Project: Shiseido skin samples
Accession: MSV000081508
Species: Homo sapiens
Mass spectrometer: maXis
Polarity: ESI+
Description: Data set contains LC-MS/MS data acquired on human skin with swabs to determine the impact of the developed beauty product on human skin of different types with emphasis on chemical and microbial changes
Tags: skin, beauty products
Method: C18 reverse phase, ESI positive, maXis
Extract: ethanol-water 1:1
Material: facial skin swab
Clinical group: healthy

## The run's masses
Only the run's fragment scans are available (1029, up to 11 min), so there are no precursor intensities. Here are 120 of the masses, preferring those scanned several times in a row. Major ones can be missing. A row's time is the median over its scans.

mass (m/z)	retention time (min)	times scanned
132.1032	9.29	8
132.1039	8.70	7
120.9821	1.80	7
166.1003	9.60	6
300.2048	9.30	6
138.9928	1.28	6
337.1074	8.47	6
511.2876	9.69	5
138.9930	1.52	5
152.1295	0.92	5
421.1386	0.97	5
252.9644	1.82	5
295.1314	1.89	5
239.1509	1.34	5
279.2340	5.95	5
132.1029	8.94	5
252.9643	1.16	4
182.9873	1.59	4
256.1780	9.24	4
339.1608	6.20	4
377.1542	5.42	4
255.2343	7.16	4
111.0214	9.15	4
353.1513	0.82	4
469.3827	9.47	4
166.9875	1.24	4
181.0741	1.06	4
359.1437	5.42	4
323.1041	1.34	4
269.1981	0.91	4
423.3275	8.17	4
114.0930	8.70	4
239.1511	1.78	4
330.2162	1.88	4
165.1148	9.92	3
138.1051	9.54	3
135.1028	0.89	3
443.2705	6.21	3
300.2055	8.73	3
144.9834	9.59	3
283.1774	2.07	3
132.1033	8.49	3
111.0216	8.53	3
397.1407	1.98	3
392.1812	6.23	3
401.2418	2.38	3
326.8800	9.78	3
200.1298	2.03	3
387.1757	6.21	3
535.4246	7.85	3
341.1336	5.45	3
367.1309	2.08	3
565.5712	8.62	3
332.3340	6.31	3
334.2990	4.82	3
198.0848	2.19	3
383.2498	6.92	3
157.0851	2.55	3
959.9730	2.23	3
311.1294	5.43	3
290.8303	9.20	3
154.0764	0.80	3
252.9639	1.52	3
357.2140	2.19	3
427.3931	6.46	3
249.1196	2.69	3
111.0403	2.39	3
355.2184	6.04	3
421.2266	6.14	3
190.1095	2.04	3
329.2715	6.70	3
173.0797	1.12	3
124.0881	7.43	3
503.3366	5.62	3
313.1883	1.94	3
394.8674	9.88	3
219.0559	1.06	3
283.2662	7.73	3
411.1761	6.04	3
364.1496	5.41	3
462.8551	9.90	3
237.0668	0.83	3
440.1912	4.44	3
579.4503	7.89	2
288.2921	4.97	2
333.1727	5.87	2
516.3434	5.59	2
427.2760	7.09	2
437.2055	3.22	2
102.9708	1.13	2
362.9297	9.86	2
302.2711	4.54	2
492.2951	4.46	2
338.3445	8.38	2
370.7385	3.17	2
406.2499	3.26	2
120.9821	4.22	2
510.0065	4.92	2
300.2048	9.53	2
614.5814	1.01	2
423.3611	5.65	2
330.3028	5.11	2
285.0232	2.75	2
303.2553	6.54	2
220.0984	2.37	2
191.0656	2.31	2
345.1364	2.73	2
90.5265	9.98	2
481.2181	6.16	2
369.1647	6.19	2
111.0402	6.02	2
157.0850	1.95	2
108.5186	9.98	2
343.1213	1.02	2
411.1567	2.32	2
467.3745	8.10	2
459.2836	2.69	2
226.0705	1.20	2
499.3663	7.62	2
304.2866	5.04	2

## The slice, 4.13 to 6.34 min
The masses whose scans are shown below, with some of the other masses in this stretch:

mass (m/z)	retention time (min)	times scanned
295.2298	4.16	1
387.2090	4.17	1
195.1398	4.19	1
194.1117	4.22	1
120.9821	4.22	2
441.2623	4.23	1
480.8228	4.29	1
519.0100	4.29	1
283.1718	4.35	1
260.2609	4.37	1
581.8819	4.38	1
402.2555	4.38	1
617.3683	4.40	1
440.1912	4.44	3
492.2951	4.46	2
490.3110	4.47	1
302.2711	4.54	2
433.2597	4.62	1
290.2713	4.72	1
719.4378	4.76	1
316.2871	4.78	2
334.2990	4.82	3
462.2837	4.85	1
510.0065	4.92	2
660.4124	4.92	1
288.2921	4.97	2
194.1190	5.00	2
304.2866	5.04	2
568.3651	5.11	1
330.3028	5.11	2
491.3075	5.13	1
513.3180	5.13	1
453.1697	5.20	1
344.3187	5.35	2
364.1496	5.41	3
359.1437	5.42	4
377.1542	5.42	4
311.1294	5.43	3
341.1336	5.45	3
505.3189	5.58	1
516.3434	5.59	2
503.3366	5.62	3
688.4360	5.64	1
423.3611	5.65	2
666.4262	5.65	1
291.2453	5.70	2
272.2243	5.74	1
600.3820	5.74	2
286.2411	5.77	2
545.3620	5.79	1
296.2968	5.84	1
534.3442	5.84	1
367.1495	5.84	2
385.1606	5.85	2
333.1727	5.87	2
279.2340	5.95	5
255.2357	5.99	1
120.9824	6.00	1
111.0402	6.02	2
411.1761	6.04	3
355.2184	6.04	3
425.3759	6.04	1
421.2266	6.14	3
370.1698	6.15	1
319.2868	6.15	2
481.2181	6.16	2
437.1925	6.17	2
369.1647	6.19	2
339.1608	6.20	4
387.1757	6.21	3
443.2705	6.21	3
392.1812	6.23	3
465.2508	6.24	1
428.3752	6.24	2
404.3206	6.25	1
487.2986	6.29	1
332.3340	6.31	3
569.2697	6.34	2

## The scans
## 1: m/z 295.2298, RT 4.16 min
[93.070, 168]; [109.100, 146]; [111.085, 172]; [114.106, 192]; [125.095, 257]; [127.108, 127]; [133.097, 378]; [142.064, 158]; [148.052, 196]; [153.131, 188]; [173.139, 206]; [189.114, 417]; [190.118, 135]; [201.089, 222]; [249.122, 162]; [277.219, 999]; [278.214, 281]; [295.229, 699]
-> Composition C18H31O3+; not identified further. This scan alone may not settle the call.

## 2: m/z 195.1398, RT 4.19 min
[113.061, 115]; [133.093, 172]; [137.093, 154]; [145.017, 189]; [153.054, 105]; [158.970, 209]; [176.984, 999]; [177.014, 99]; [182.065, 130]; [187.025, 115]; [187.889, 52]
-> Composition C12H19O2+; not identified further. This scan alone may not settle the call. Much of the strong signal is not assigned to this ion.

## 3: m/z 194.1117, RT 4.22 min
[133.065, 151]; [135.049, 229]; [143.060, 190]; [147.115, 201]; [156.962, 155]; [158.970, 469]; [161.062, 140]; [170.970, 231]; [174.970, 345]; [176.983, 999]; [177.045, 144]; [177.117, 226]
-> Reads as inorganic or metal-containing ion. Confidence 0.80.

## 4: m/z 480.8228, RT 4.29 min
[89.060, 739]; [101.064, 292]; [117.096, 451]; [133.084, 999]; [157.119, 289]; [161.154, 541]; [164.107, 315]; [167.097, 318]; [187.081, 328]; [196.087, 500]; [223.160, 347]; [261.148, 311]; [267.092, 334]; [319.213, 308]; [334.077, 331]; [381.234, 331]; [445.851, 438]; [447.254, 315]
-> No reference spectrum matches. No confident formula. Fragments with one fitting formula: 161.154 C9H21O2+, 89.060 C4H9O2+.

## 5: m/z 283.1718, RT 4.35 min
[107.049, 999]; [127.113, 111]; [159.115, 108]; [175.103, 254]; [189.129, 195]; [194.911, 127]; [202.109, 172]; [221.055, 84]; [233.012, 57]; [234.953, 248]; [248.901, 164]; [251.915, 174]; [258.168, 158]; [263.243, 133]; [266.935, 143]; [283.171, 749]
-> Composition C19H23O2+; not identified further. This scan alone may not settle the call.

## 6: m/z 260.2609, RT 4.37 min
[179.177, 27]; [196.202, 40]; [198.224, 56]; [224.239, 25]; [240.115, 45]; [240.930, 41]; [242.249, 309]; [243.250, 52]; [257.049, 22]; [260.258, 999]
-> Best ion formula, uncertain: C15H34NO2+. This scan alone may not settle the call. Confidence 0.65.
Peaks:
  224.239 C15H30N+ loss of 2 H2O
  242.249 C15H32NO+ loss of H2O
  260.258 C15H34NO2+ precursor

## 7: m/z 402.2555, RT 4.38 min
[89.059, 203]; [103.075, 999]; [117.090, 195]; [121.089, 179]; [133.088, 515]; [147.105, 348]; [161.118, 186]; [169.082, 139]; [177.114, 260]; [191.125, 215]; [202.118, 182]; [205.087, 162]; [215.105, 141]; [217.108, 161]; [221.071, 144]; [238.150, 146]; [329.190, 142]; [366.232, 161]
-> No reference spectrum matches. No confident formula. Mass differences fit 2 H2O to 366.232. Fragments with one fitting formula: 89.059 C4H9O2+.

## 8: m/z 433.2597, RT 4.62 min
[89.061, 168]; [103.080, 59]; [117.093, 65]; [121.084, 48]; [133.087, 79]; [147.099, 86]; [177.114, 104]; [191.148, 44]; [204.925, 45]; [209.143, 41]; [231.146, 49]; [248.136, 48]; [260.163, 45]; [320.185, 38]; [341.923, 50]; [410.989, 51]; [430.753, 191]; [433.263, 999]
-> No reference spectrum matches. No confident formula. Fragments with one fitting formula: 117.093 C6H13O2+, 89.061 C4H9O2+.

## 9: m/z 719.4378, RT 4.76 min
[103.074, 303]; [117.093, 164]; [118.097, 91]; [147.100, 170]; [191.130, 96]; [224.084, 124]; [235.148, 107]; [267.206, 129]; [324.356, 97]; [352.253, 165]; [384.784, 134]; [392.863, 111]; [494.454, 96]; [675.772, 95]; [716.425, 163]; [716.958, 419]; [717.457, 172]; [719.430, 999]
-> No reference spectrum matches. No confident formula. Fragments with one fitting formula: 118.097 C4H12N3O+, 117.093 C6H13O2+.

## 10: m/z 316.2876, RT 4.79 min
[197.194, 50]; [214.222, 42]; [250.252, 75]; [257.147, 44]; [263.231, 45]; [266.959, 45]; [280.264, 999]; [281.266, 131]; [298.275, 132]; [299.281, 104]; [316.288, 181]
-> Best ion formula, uncertain: C18H38NO3+. Confidence 0.60.
Peaks:
  250.252 C17H32N+
  280.264 C18H34NO+ loss of 2 H2O
  298.275 C18H36NO2+ loss of H2O
  316.288 C18H38NO3+ precursor

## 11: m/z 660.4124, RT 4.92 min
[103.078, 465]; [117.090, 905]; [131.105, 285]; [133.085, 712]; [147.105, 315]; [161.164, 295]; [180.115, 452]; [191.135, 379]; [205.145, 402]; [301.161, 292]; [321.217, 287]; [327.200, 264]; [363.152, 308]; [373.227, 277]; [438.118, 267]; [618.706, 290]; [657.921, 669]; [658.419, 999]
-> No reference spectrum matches. No confident formula. Fragments with one fitting formula: 161.164 C8H21N2O+.

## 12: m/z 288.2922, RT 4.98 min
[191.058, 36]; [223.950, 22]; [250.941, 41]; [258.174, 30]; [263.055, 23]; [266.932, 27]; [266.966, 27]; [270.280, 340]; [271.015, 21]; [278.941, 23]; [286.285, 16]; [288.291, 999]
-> Composition C17H38NO2+; not identified further. This scan alone may not settle the call. Confidence 0.94.
Ranked candidates for C17H37NO2 [M+H]+:
  1-[1-hydroxyethyl(tridecyl)amino]ethanol, CCCCCCCCCCCCCN(C(C)O)C(C)O, p=28%
  something else, p=72%
Peaks:
  270.280 C17H36NO+ loss of H2O
  288.291 C17H38NO2+ precursor

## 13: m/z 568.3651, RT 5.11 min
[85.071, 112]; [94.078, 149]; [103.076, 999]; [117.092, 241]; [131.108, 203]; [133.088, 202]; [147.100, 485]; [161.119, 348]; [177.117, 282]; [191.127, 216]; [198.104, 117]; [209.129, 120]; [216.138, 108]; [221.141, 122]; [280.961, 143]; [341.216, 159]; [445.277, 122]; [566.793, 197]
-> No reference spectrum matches. Tentative formulas, best first: C27H55NO9P+, score 0.12.

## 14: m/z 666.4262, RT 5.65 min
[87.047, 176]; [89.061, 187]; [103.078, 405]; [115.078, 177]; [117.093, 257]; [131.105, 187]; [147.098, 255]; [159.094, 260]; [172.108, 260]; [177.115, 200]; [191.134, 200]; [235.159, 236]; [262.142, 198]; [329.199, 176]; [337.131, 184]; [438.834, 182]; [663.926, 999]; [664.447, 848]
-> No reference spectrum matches. No confident formula. Fragments with one fitting formula: 117.093 C6H13O2+, 89.061 C4H9O2+.

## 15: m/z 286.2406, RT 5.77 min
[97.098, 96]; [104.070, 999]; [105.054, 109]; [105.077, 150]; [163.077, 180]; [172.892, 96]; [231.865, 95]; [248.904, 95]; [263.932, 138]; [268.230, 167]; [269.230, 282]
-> Best ion formula, uncertain: C16H32NO3+. This scan alone may not settle the call. Confidence 0.82.
Peaks:
  104.070 C4H10NO2+ loss of C12H22O
  105.054 C4H9O3+ loss of C12H23N
  268.230 C16H30NO2+ loss of H2O

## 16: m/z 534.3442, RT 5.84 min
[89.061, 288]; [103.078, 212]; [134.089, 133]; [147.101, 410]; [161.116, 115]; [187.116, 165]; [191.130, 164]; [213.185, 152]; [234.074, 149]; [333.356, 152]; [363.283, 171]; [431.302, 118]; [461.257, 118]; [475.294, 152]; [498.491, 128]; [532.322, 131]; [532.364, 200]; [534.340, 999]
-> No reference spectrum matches. No confident formula. Fragments with one fitting formula: 89.061 C4H9O2+.

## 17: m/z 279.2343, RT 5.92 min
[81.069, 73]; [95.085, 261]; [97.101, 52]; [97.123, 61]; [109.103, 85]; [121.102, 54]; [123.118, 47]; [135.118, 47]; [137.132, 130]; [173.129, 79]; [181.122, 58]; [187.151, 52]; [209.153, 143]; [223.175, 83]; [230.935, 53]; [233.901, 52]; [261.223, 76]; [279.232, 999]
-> Best ion formula, uncertain: C18H31O2+. Confidence 0.88.
Peaks:
  81.069 C6H9+ loss of C12H22O2
  95.085 C7H11+ loss of C11H20O2
  97.101 C7H13+ loss of C11H18O2
  109.103 C8H13+ loss of C10H18O2
  121.102 C9H13+ loss of C9H18O2
  123.118 C9H15+ loss of C9H16O2
  135.118 C10H15+ loss of C8H16O2
  137.132 C10H17+ loss of C8H14O2
  181.122 C11H17O2+ loss of C7H14
  209.153 C13H21O2+ loss of C5H10
  261.223 C18H29O+ loss of H2O
  279.232 C18H31O2+ precursor

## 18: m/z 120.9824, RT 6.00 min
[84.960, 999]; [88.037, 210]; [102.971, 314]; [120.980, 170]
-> Reads as inorganic or metal-containing ion. This scan alone may not settle the call. Confidence 0.74.

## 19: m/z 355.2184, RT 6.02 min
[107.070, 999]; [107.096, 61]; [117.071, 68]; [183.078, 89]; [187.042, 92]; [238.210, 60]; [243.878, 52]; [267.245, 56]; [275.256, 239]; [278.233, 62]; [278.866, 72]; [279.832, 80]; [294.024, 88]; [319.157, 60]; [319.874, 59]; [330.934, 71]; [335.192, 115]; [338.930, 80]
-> Likely 2-(2-dodecoxyethoxy)ethyl hydrogen sulfate, CCCCCCCCCCCCOCCOCCOS(=O)(=O)O or a close isomer (C16H34O6S, [M+H]+). Confidence 0.71. Class: Organic sulfuric acids and derivatives. This scan alone may not settle the call.
Peaks:
  107.070 C4H11O3+
  117.071 C9H9+
  187.042 C8H11O3S+
  275.256 C16H35O3+ loss of SO3

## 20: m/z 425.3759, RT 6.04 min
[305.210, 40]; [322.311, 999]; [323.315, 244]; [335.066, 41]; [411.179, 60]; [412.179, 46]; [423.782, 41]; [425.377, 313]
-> Tentatively CCCCCCCCC=CCCCCCCCC(=O)NCCC[N+](C)(C)CC(=O)[O-] or a related isomer (C25H48N2O3, [M+H]+). Confidence 0.60.
Peaks:
  322.311 C21H40NO+ loss of C4H9NO2
  425.377 C25H49N2O3+ precursor

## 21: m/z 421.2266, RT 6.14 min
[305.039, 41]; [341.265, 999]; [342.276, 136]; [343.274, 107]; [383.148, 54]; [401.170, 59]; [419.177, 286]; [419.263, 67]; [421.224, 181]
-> C18H38NaO7S+; most likely C18H38O7S as [M+Na]+. No structure assigned. This scan alone may not settle the call. Confidence 0.79.
Ranked candidates for C18H38O7S [M+Na]+:
  2-[2-(2-dodecoxyethoxy)ethoxy]ethyl hydrogen sulfate, CCCCCCCCCCCCOCCOCCOCCOS(=O)(=O)O, p=40%
  something else, p=60%
Peaks:
  341.265 C18H38NaO4+ loss of SO3
  421.224 C18H38NaO7S+ precursor

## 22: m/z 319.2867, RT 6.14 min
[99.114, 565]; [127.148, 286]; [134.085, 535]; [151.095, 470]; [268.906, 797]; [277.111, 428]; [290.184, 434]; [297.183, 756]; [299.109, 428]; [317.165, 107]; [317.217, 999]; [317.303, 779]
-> Best ion formula, uncertain: C18H39O4+. This scan alone may not settle the call. Much of the strong signal is not assigned to this ion.

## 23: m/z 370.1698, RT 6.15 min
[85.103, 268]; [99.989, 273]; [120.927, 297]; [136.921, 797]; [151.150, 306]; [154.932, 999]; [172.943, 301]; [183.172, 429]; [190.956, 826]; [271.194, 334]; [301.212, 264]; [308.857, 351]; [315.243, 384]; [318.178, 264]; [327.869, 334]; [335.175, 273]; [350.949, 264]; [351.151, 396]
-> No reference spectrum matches. No confident formula. Fragments with one fitting formula: 151.150 C11H19+, 85.103 C6H13+.

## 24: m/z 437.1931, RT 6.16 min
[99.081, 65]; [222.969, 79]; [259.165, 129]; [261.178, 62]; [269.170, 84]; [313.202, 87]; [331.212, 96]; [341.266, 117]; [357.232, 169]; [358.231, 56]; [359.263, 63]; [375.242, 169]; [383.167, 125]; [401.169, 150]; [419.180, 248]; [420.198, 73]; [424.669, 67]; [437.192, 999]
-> Best ion formula, uncertain: C24H30NaO6+.

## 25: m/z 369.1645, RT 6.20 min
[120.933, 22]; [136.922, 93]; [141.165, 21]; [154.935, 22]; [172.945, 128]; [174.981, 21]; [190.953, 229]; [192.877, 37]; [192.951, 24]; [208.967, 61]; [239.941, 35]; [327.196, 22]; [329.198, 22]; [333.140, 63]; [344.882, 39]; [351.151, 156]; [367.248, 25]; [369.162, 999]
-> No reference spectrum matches. No confident formula. Mass differences fit H2O to 351.151. Fragments with one fitting formula: 141.165 C10H21+.

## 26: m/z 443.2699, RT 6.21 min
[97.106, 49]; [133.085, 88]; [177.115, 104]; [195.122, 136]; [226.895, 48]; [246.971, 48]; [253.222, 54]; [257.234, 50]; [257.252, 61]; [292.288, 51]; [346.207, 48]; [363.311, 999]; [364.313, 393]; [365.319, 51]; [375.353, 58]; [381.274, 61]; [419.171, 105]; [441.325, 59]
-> C20H43O8S+; most likely C20H42O8S as [M+H]+. No structure assigned. This scan alone may not settle the call. Confidence 0.73.
Ranked candidates for C20H42O8S [M+H]+:
  CCCCCCCCCCCCOCCOCCOCCOCCOS(=O)(=O)O, p=41%
  something else, p=59%
Peaks:
  133.085 C6H13O3+
  363.311 C20H43O5+ loss of SO3

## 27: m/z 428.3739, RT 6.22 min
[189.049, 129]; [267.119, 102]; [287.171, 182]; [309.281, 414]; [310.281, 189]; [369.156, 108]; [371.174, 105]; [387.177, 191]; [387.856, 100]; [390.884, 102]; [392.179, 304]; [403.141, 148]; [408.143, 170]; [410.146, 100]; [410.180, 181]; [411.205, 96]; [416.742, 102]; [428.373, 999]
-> Best ion formula, uncertain: C25H50NO4+. Much of the strong signal is not assigned to this ion.

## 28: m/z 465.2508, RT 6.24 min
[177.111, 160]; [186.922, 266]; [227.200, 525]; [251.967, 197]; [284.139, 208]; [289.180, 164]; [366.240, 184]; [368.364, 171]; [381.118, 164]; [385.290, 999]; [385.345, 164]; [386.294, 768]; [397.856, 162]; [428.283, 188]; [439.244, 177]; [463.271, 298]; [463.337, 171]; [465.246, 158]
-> Appears at about the same time as scan 26, and the two masses fit one molecule, C20H42O8S, as [M+H]+ there and [M+Na]+ here. That would make the ion C20H42NaO8S+.

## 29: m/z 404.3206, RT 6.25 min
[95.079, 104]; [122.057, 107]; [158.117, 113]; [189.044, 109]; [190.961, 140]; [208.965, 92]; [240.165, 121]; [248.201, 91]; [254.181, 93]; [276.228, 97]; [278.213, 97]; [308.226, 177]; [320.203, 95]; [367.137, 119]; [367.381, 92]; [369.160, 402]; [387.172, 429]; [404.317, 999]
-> Best ion formula, uncertain: C25H42NO3+. This scan alone may not settle the call.

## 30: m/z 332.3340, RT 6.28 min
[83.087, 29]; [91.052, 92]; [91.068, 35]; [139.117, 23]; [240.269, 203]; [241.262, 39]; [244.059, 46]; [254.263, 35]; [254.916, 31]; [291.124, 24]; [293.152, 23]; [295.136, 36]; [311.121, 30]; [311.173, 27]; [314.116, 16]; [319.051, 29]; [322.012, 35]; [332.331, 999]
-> Tentatively Benzyl-dimethyl-tetradecylammonium, CCCCCCCCCCCCCC[N+](C)(C)Cc1ccccc1 or a related isomer (C23H42N, [M]+).

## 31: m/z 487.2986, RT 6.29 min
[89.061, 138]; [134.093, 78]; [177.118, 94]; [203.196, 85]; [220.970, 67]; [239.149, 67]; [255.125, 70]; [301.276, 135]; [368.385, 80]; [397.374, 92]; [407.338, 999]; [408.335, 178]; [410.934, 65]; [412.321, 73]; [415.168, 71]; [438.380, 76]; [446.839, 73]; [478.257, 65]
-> Best ion formula, uncertain: C22H47O9S+. This scan alone may not settle the call. Confidence 0.68.
Ranked candidates for C22H46O9S [M+H]+:
  C12-alkyl-5-ethoxy-sulfate, CCCCCCCCCCCCOCCOCCOCCOCCOCCOS(=O)(=O)O, p=46%
  something else, p=54%
Peaks:
  89.061 C4H9O2+
  301.276 C18H37O3+ loss of C4H10O6S
  407.338 C22H47O6+ loss of SO3

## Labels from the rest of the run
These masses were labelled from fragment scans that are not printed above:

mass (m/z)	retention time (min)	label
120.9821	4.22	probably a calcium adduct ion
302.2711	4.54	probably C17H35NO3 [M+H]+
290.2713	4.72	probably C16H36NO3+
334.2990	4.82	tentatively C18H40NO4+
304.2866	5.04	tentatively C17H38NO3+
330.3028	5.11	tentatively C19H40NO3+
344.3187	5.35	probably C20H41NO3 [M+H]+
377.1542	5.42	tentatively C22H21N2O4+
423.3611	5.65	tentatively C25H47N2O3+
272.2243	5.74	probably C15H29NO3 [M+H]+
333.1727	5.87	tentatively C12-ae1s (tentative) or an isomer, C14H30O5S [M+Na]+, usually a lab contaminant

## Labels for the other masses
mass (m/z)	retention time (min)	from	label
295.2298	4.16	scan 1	probably C18H31O3+
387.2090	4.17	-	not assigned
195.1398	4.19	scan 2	probably C12H19O2+ (the spectrum may be mixed)
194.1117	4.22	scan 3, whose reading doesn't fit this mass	not assigned
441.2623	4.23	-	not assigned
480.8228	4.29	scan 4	not assigned
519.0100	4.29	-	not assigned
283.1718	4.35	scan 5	probably C19H23O2+
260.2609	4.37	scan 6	tentatively C15H34NO2+
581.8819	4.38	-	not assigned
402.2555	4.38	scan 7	not assigned
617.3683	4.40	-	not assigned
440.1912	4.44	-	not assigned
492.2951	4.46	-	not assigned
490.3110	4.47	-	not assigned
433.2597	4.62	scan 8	not assigned
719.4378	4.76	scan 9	not assigned
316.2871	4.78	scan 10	tentatively C18H38NO3+
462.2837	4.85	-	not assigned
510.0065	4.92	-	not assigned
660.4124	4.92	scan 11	not assigned
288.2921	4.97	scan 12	probably C17H38NO2+
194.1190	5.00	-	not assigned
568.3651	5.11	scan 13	not assigned
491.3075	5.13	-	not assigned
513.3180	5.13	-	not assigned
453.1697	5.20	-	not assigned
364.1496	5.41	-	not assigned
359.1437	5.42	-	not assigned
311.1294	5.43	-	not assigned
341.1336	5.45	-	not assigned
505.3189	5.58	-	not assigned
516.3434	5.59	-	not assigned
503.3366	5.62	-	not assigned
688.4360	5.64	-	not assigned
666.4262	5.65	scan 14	not assigned
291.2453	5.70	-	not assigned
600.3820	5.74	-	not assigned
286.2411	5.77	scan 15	tentatively C16H32NO3+
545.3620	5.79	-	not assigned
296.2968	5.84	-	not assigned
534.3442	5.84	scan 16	not assigned
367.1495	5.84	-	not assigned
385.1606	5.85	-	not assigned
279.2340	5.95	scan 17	tentatively C18H31O2+
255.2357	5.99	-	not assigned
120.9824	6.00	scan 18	probably an inorganic or metal-containing ion
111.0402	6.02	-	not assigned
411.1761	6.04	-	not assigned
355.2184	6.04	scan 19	likely 2-(2-dodecoxyethoxy)ethyl hydrogen sulfate or an isomer, C16H34O6S [M+H]+, usually a lab contaminant
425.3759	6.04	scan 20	tentatively CCCCCCCCC=CCCCCCCCC(=O)NCCC[N+](C)(C)CC(=O)[O-] or an isomer, C25H48N2O3 [M+H]+, usually a lab contaminant
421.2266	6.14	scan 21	probably C18H38O7S [M+Na]+
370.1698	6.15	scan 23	not assigned
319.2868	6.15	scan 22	tentatively C18H39O4+ (the spectrum may be mixed)
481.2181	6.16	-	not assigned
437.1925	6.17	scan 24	tentatively C24H30NaO6+
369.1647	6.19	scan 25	not assigned
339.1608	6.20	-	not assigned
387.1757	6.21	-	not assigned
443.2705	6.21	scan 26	probably C20H42O8S [M+H]+
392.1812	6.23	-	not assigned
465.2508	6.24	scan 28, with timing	probably [M+Na]+ of the molecule that gives 443.2705 (C20H42O8S)
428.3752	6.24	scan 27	tentatively C25H50NO4+ (the spectrum may be mixed)
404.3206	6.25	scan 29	tentatively C25H42NO3+
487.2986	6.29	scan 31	tentatively C22H47O9S+
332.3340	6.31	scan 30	tentatively Benzyl-dimethyl-tetradecylammonium or an isomer, C23H42N [M]+, usually a lab contaminant
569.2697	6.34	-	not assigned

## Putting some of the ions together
- At 6.21 min, 2 masses probably come from one molecule, C20H42O8S: 443.2705 [M+H]+ and 465.2508 [M+Na]+.